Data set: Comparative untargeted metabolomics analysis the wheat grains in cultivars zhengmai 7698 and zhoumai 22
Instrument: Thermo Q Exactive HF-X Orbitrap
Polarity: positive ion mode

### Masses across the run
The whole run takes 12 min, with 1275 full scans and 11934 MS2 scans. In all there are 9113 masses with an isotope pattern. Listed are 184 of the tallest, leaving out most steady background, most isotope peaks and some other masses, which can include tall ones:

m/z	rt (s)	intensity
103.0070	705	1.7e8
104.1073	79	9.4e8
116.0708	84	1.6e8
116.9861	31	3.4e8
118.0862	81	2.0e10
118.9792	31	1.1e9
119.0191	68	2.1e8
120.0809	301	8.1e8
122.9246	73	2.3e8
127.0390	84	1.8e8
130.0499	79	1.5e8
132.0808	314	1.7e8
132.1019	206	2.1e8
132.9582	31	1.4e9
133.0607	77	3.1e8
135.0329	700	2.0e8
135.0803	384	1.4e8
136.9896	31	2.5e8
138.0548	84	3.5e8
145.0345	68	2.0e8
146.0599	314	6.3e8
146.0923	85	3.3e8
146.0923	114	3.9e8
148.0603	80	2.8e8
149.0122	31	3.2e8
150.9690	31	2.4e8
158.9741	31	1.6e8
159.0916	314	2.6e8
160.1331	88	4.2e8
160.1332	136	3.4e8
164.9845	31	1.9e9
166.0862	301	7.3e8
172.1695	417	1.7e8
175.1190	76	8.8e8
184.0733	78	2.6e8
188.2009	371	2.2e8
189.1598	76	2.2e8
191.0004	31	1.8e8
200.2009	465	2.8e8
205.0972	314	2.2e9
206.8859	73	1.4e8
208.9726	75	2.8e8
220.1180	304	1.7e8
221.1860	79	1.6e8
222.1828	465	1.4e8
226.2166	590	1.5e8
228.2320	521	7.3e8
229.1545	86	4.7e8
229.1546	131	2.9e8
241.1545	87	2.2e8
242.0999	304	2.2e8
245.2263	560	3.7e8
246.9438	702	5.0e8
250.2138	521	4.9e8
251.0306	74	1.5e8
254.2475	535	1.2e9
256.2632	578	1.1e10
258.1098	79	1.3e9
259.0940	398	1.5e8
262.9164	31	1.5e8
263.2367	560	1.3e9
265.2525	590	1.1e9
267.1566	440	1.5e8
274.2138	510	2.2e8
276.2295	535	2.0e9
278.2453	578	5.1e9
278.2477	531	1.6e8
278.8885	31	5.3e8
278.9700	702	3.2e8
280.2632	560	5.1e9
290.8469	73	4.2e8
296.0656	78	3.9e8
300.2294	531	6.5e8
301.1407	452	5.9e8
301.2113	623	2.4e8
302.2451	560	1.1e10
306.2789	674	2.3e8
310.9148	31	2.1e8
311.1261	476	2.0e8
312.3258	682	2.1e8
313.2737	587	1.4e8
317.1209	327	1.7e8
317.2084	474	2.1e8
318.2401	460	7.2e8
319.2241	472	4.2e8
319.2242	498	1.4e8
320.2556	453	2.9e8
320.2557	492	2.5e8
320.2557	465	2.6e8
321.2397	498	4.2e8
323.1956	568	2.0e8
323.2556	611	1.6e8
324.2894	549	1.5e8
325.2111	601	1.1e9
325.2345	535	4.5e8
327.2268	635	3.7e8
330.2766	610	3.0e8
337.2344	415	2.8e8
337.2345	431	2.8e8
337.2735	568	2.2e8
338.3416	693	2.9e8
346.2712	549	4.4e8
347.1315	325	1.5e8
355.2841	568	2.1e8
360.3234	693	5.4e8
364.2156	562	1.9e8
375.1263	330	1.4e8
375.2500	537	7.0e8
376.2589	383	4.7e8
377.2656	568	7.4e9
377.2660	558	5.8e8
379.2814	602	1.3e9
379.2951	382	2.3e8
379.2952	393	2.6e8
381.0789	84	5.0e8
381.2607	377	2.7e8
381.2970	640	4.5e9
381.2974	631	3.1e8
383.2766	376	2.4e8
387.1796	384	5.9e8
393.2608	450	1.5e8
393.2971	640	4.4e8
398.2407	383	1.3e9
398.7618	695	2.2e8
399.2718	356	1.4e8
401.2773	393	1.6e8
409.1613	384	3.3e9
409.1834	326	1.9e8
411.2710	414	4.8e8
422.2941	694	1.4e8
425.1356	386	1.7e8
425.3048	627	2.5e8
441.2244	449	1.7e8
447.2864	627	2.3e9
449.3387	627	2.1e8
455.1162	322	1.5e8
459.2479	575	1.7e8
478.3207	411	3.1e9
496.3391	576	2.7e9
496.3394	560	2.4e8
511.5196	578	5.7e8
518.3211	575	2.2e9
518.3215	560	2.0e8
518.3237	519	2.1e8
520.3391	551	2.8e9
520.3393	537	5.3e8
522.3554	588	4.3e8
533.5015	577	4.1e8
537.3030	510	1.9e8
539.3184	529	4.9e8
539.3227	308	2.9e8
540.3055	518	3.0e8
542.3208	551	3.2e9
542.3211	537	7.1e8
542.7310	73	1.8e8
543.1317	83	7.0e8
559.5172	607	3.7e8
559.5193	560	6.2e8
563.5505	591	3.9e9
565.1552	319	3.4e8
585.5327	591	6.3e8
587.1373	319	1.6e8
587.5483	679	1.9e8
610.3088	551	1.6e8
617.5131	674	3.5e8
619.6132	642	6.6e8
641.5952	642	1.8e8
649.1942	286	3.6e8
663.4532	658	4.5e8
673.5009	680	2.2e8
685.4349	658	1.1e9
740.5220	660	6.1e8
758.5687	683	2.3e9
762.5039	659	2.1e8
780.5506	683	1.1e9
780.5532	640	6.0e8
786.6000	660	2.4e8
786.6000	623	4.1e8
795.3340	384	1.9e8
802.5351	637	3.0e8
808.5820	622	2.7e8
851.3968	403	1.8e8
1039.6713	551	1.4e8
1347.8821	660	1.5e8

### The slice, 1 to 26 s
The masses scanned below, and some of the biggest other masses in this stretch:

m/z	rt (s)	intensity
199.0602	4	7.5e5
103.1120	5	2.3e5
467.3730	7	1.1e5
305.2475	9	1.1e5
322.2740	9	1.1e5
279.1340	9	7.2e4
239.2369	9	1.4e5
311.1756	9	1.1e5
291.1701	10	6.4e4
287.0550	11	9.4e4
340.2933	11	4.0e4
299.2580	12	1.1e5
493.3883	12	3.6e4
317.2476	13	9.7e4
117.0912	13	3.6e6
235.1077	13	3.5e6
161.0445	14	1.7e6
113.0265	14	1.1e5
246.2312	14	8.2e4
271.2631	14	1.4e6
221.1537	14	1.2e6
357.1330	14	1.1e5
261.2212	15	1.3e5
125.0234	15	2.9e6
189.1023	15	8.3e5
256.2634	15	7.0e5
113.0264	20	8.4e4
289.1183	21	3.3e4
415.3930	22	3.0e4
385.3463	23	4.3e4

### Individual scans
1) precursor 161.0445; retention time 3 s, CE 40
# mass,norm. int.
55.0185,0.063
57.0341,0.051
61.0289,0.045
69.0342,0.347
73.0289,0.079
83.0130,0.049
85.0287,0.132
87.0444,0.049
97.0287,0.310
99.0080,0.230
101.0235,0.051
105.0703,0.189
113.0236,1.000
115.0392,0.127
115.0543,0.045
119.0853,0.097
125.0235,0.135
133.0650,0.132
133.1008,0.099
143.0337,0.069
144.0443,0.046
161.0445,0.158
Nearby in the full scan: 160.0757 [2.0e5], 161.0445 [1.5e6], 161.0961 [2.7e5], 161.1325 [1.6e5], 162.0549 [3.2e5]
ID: The ion is C6H9O5+. Estimated probability 1.00.
Peak assignments: 55.0185 = C3H3O+ loss of C3H6O4; 57.0341 = C3H5O+ loss of C3H4O4; 61.0289 = C2H5O2+ loss of C4H4O3; 69.0342 = C4H5O+ loss of C2H4O4; 73.0289 = C3H5O2+ loss of C3H4O3; 83.0130 = C4H3O2+ loss of C2H6O3; 85.0287 = C4H5O2+ loss of C2H4O3; 87.0444 = C4H7O2+ loss of C2H2O3; 97.0287 = C5H5O2+ loss of CH2O2 + H2O; 99.0080 = C4H3O3+ loss of C2H6O2; 101.0235 = C4H5O3+ loss of C2H4O2; 113.0236 = C5H5O3+ loss of CH4O2; 115.0392 = C5H7O3+ loss of CH2O2; 125.0235 = C6H5O3+ loss of 2 H2O; 143.0337 = C6H7O4+ loss of H2O; 161.0445 = C6H9O5+ (precursor)

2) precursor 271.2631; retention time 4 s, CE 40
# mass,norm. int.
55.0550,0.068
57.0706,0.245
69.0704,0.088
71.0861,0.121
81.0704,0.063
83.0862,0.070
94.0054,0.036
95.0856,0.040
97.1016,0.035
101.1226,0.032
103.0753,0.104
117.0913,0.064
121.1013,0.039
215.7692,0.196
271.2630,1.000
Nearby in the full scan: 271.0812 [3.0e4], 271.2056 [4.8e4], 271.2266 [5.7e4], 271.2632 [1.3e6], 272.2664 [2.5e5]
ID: Ion C17H35O2+, likely [M+H]+ of C17H34O2; structure open. Estimated probability 0.95. Likely class: Fatty Acyls.
Peak assignments: 55.0550 = C4H7+; 57.0706 = C4H9+; 69.0704 = C5H9+; 71.0861 = C5H11+; 81.0704 = C6H9+; 83.0862 = C6H11+ loss of C11H24O2; 95.0856 = C7H11+; 97.1016 = C7H13+ loss of C10H22O2; 103.0753 = C5H11O2+ loss of C12H24; 117.0913 = C6H13O2+ loss of C11H22; 121.1013 = C9H13+; 271.2630 = C17H35O2+ (precursor)

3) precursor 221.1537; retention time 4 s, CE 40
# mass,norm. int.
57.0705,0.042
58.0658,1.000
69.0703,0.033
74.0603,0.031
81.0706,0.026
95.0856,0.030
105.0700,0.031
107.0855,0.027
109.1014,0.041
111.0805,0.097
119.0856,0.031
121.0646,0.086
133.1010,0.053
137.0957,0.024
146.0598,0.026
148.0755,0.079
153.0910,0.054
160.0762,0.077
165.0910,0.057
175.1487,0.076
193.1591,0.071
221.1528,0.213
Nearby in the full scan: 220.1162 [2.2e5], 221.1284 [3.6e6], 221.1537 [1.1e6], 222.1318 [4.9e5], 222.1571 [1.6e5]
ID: Ion formula probably C14H21O2+. The spectrum may be mixed.

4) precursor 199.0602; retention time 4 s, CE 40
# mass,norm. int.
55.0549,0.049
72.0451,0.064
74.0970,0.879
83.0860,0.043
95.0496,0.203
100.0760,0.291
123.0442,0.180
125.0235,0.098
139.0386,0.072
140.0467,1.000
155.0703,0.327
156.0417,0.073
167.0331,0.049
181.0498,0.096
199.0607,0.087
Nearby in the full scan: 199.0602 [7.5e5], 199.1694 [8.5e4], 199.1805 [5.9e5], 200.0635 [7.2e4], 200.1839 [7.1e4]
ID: Likely Syringic acid, COc1cc(C(=O)O)cc(OC)c1O (C9H10O5, [M+H]+). Estimated probability 0.76. Likely class: Benzene and substituted derivatives. The spectrum may be mixed.
Chance of each structure for C9H10O5 [M+H]+: Syringic acid, COc1cc(C(=O)O)cc(OC)c1O 0.76; 3-Hydroxy-4,5-dimethoxybenzoic acid, COc1cc(C(=O)O)cc(O)c1OC 0.05; not listed 0.19
Peak assignments: 55.0549 = C4H7+ loss of C5H4O5; 83.0860 = C6H11+ loss of C3O5; 95.0496 = C6H7O+ loss of C3H4O4; 123.0442 = C7H7O2+ loss of C2H4O3; 125.0235 = C6H5O3+ loss of C3H6O2; 139.0386 = C7H7O3+ loss of C2H4O2; 140.0467 = C7H8O3+•; 155.0703 = C8H11O3+ loss of CO2; 181.0498 = C9H9O4+ loss of H2O; 199.0607 = C9H11O5+ (precursor)

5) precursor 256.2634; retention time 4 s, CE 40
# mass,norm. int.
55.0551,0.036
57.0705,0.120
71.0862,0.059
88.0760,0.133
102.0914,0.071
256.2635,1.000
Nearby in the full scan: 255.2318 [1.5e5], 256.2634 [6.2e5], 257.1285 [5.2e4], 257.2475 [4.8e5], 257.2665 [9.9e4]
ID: [M+H]+ of C16H33NO: 4-Dodecylmorpholine, CCCCCCCCCCCCN1CCOCC1, or an isomer much like it. Estimated probability 0.93. Likely class: Organonitrogen compounds.
Peak assignments: 55.0551 = C4H7+; 57.0705 = C4H9+ loss of C12H25NO; 71.0862 = C5H11+ loss of C11H23NO; 88.0760 = C4H10NO+ loss of C12H24; 102.0914 = C5H12NO+ loss of C11H22; 256.2635 = C16H34NO+ (precursor)

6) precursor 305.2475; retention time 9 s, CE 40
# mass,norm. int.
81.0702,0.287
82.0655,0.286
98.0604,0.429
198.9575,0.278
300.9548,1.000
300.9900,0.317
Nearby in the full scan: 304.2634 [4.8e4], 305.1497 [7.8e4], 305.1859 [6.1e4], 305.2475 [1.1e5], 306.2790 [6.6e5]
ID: Ion formula probably C20H33O2+. This scan alone may not settle the call. Some main peaks are unassigned, so the spectrum may be mixed. The spectrum may be mixed.

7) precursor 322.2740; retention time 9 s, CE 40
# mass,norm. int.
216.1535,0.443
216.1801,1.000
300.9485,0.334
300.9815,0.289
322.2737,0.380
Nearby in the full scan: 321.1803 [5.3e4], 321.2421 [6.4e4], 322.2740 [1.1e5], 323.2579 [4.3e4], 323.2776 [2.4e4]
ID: Ion formula probably C20H36NO2+. Some main peaks are unassigned, so the spectrum may be mixed.

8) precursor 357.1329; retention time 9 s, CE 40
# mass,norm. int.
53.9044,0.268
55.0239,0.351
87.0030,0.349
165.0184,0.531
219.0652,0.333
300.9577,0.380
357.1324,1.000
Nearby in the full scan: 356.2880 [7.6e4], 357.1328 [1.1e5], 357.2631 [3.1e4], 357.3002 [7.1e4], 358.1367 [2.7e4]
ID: Ion formula probably C20H21O6+. The spectrum may be mixed.

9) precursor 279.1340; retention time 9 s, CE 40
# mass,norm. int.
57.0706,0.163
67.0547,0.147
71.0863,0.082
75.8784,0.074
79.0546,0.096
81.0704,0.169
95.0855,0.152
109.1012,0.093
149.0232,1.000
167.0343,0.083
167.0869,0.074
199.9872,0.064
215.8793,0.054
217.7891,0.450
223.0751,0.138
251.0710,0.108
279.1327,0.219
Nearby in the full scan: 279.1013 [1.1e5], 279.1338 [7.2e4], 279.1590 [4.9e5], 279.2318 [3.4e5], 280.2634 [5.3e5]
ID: Ion formula probably C14H19N2O4+. This ion alone may not settle the call. Estimated probability 0.76. The spectrum may be mixed.
Peak assignments: 57.0706 = C4H9+; 67.0547 = C5H7+; 71.0863 = C5H11+; 79.0546 = C6H7+; 81.0704 = C6H9+ loss of C8H10N2O4; 95.0855 = C7H11+ loss of C7H8N2O4; 109.1012 = C8H13+ loss of C6H6N2O4; 149.0232 = C8H5O3+ loss of C6H14N2O; 167.0343 = C8H7O4+ loss of C6H12N2; 167.0869 = C13H11+; 279.1327 = C14H19N2O4+ (precursor)

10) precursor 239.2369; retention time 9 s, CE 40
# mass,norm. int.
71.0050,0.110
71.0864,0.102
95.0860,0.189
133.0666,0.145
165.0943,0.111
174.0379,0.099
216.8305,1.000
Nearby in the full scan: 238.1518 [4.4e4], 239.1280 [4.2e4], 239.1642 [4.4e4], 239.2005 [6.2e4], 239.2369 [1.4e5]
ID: Ion formula probably C16H31O+. Some main peaks are unassigned, so the spectrum may be mixed. The spectrum may be mixed.

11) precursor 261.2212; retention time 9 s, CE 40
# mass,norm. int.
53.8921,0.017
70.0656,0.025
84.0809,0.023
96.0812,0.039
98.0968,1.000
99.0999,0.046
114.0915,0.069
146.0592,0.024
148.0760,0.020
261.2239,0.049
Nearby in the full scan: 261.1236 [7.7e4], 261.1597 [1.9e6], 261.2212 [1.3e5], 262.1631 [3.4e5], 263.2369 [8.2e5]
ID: The ion is C18H29O+. This ion alone may not settle the call. The spectrum may be mixed.

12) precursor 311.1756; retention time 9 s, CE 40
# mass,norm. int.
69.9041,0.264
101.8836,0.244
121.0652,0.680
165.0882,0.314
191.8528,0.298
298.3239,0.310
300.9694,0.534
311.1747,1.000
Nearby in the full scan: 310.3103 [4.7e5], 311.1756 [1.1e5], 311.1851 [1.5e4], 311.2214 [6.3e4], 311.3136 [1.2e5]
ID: Ion formula probably C19H23N2O2+. The spectrum may be mixed.

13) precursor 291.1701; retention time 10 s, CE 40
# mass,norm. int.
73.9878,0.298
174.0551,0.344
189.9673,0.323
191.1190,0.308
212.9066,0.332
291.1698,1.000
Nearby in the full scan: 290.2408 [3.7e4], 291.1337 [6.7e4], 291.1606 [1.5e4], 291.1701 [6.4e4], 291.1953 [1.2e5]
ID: Ion formula probably C16H23N2O3+. Estimated probability 0.54. The spectrum may be mixed.
Chance of each structure for C16H22N2O3 [M+H]+: Procaterol, CCC(NC(C)C)C(O)c1ccc(O)c2nc(O)ccc12 0.36; not listed 0.64
Peak assignments: 73.9878 = CNO3+; 174.0551 = C10H8NO2+ loss of C6H15NO; 191.1190 = C11H15N2O+ loss of C5H8O2; 291.1698 = C16H23N2O3+ (precursor)

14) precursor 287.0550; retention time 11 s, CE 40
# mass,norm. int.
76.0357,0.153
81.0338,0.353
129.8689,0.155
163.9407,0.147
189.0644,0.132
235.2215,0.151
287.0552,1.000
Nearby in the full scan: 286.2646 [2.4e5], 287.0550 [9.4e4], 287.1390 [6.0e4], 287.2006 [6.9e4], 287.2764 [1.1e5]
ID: Ion formula probably C15H11O6+. The spectrum may be mixed.

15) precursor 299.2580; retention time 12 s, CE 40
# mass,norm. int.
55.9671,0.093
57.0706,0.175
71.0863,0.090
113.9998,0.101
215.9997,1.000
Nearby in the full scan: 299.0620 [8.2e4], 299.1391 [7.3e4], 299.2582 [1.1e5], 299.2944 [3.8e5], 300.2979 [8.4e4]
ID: Ion formula probably C18H35O3+. The spectrum may be mixed.

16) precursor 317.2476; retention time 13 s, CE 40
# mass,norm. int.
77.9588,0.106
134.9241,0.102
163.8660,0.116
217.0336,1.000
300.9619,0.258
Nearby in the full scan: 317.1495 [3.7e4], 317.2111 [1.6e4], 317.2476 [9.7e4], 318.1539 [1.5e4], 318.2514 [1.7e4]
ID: Ion formula probably C21H33O2+. Some main peaks are unassigned, so the spectrum may be mixed.

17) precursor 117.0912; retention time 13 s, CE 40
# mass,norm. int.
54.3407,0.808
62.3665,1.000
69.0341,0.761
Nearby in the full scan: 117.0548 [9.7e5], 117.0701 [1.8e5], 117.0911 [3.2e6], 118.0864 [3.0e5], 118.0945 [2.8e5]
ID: Ion formula probably C6H13O2+. This scan alone may not settle the call. Some main peaks are unassigned, so the spectrum may be mixed.

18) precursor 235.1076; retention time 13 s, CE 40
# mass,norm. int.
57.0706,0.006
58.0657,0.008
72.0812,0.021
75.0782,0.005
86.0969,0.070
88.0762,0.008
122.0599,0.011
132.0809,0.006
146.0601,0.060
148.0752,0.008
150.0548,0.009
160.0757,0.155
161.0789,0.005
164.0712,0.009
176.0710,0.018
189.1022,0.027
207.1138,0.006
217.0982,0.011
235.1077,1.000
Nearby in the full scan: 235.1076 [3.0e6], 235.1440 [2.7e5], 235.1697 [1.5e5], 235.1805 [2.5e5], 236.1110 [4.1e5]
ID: Ion C12H15N2O3+, likely [M+H]+ of C12H14N2O3; structure open. Estimated probability 0.89.
Chance of each structure for C12H14N2O3 [M+H]+: O=C(CO)NCCc1c[nH]c2ccc(O)cc12 (in silico) 0.05; O=C(O)N1CC2CC(C1)c1cccc(=O)n1C2 (in silico) 0.03; O=C(O)C1NCC2CC1Cn1c2cccc1=O (in silico) 0.03; not listed 0.89
Peak assignments: 58.0657 = C3H8N+ loss of C9H7NO3; 72.0812 = C4H10N+ loss of C8H5NO3; 88.0762 = C4H10NO+ loss of C8H5NO2; 122.0599 = C7H8NO+ loss of C5H7NO2; 146.0601 = C9H8NO+ loss of C3H7NO2; 148.0752 = C9H10NO+ loss of C3H5NO2; 150.0548 = C8H8NO2+ loss of C4H7NO; 160.0757 = C10H10NO+ loss of C2H5NO2; 164.0712 = C9H10NO2+ loss of C3H5NO; 176.0710 = C10H10NO2+ loss of C2H5NO; 189.1022 = C11H13N2O+ loss of CH2O2; 217.0982 = C12H13N2O2+ loss of H2O; 235.1077 = C12H15N2O3+ (precursor)

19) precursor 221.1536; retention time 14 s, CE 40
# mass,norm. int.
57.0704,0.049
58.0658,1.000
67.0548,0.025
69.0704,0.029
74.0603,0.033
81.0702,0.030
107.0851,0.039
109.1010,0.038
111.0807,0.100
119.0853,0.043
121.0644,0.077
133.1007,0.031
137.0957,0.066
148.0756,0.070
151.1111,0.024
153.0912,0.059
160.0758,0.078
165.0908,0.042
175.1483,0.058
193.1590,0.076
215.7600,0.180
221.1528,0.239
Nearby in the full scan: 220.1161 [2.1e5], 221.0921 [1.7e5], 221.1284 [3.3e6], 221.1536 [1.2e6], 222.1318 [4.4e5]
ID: Ion formula probably C14H21O2+. The spectrum may be mixed.

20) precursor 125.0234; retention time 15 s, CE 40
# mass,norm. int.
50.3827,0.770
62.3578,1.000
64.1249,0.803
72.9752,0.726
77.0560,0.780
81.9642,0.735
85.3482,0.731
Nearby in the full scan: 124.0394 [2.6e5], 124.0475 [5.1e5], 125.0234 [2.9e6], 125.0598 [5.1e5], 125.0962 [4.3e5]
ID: Ion formula probably C6H5O3+. May be an in-source fragment. Some main peaks are unassigned, so the spectrum may be mixed.

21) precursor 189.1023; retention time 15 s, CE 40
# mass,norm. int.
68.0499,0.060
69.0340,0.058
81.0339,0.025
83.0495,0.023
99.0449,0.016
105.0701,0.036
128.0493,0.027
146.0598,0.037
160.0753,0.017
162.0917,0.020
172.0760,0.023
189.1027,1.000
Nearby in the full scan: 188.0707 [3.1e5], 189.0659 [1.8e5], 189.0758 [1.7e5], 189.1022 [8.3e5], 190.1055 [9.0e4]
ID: Ion formula probably C11H13N2O+. Estimated probability 0.83.
Peak assignments: 68.0499 = C4H6N+ loss of C7H7NO; 69.0340 = C4H5O+ loss of C7H8N2; 81.0339 = C5H5O+ loss of C6H8N2; 83.0495 = C5H7O+ loss of C6H6N2; 105.0701 = C8H9+ loss of C3H4N2O; 128.0493 = C9H6N+ loss of C2H7NO; 146.0598 = C9H8NO+ loss of C2H5N; 160.0753 = C10H10NO+ loss of CH3N; 162.0917 = C10H12NO+ loss of HCN; 172.0760 = C11H10NO+ loss of NH3; 189.1027 = C11H13N2O+ (precursor)

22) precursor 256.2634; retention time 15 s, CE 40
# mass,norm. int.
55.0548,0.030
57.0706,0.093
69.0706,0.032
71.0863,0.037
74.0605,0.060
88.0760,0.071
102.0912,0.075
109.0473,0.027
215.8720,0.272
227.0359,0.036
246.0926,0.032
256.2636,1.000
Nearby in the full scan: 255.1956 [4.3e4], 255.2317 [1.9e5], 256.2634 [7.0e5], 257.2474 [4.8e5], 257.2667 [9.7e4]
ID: The ion is C16H34NO+. This scan alone may not settle the call. Estimated probability 0.98.
Chance of each structure: Palmitamide, CCCCCCCCCCCCCCCC(N)=O as [M+H]+ 0.48; Lauryldiethanolamine, CCCCCCCCCCCCN(CCO)CCO as [M+H-H2O]+ 0.04; not listed 0.48
Peak assignments: 55.0548 = C4H7+; 57.0706 = C4H9+ loss of C12H25NO; 69.0706 = C5H9+ loss of C11H25NO; 71.0863 = C5H11+ loss of C11H23NO; 74.0605 = C3H8NO+ loss of C13H26; 88.0760 = C4H10NO+ loss of C12H24; 102.0912 = C5H12NO+ loss of C11H22; 256.2636 = C16H34NO+ (precursor)

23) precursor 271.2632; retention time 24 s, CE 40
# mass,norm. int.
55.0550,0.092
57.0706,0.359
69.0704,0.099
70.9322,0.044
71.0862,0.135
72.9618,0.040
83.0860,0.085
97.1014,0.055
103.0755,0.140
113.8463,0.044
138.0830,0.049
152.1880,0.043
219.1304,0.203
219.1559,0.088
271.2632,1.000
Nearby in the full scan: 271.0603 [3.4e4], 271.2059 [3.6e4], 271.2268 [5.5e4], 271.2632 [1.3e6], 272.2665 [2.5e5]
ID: Ion C17H35O2+, likely [M+H]+ of C17H34O2; structure open. Estimated probability 0.92.
Peak assignments: 55.0550 = C4H7+; 57.0706 = C4H9+; 69.0704 = C5H9+; 71.0862 = C5H11+; 83.0860 = C6H11+ loss of C11H24O2; 97.1014 = C7H13+ loss of C10H22O2; 103.0755 = C5H11O2+ loss of C12H24; 271.2632 = C17H35O2+ (precursor)

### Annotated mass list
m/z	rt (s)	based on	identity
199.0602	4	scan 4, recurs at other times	likely Syringic acid, C9H10O5 [M+H]+ (the spectrum may be mixed) (perhaps background, or a peak's tail)
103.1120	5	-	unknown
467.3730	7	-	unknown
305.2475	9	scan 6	tentatively C20H33O2+ (the spectrum may be mixed)
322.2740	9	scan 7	tentatively C20H36NO2+ (the spectrum may be mixed)
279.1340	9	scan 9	tentatively C14H19N2O4+ (the spectrum may be mixed)
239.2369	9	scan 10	tentatively C16H31O+ (the spectrum may be mixed)
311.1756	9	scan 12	tentatively C19H23N2O2+ (the spectrum may be mixed)
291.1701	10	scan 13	tentatively C16H23N2O3+ (the spectrum may be mixed)
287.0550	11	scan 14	tentatively C15H11O6+ (the spectrum may be mixed)
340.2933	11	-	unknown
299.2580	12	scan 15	tentatively C18H35O3+ (the spectrum may be mixed)
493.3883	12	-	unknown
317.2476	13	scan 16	tentatively C21H33O2+ (the spectrum may be mixed)
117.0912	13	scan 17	tentatively C6H13O2+ (the spectrum may be mixed)
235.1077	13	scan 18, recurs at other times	probably C12H14N2O3 [M+H]+ (perhaps background, or a peak's tail)
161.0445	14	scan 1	C6H9O5+
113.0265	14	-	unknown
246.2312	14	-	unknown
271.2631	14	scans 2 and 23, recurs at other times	probably C17H34O2 [M+H]+ (perhaps background, or a peak's tail)
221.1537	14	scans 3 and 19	tentatively C14H21O2+ (the spectrum may be mixed)
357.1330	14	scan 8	tentatively C20H21O6+ (the spectrum may be mixed)
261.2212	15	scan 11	probably C18H29O+ (the spectrum may be mixed)
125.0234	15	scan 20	tentatively C6H5O3+ (the spectrum may be mixed)
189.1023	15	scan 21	tentatively C11H13N2O+
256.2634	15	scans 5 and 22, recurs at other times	4-Dodecylmorpholine or an isomer, C16H33NO [M+H]+, usually a lab contaminant (perhaps background, or a peak's tail)
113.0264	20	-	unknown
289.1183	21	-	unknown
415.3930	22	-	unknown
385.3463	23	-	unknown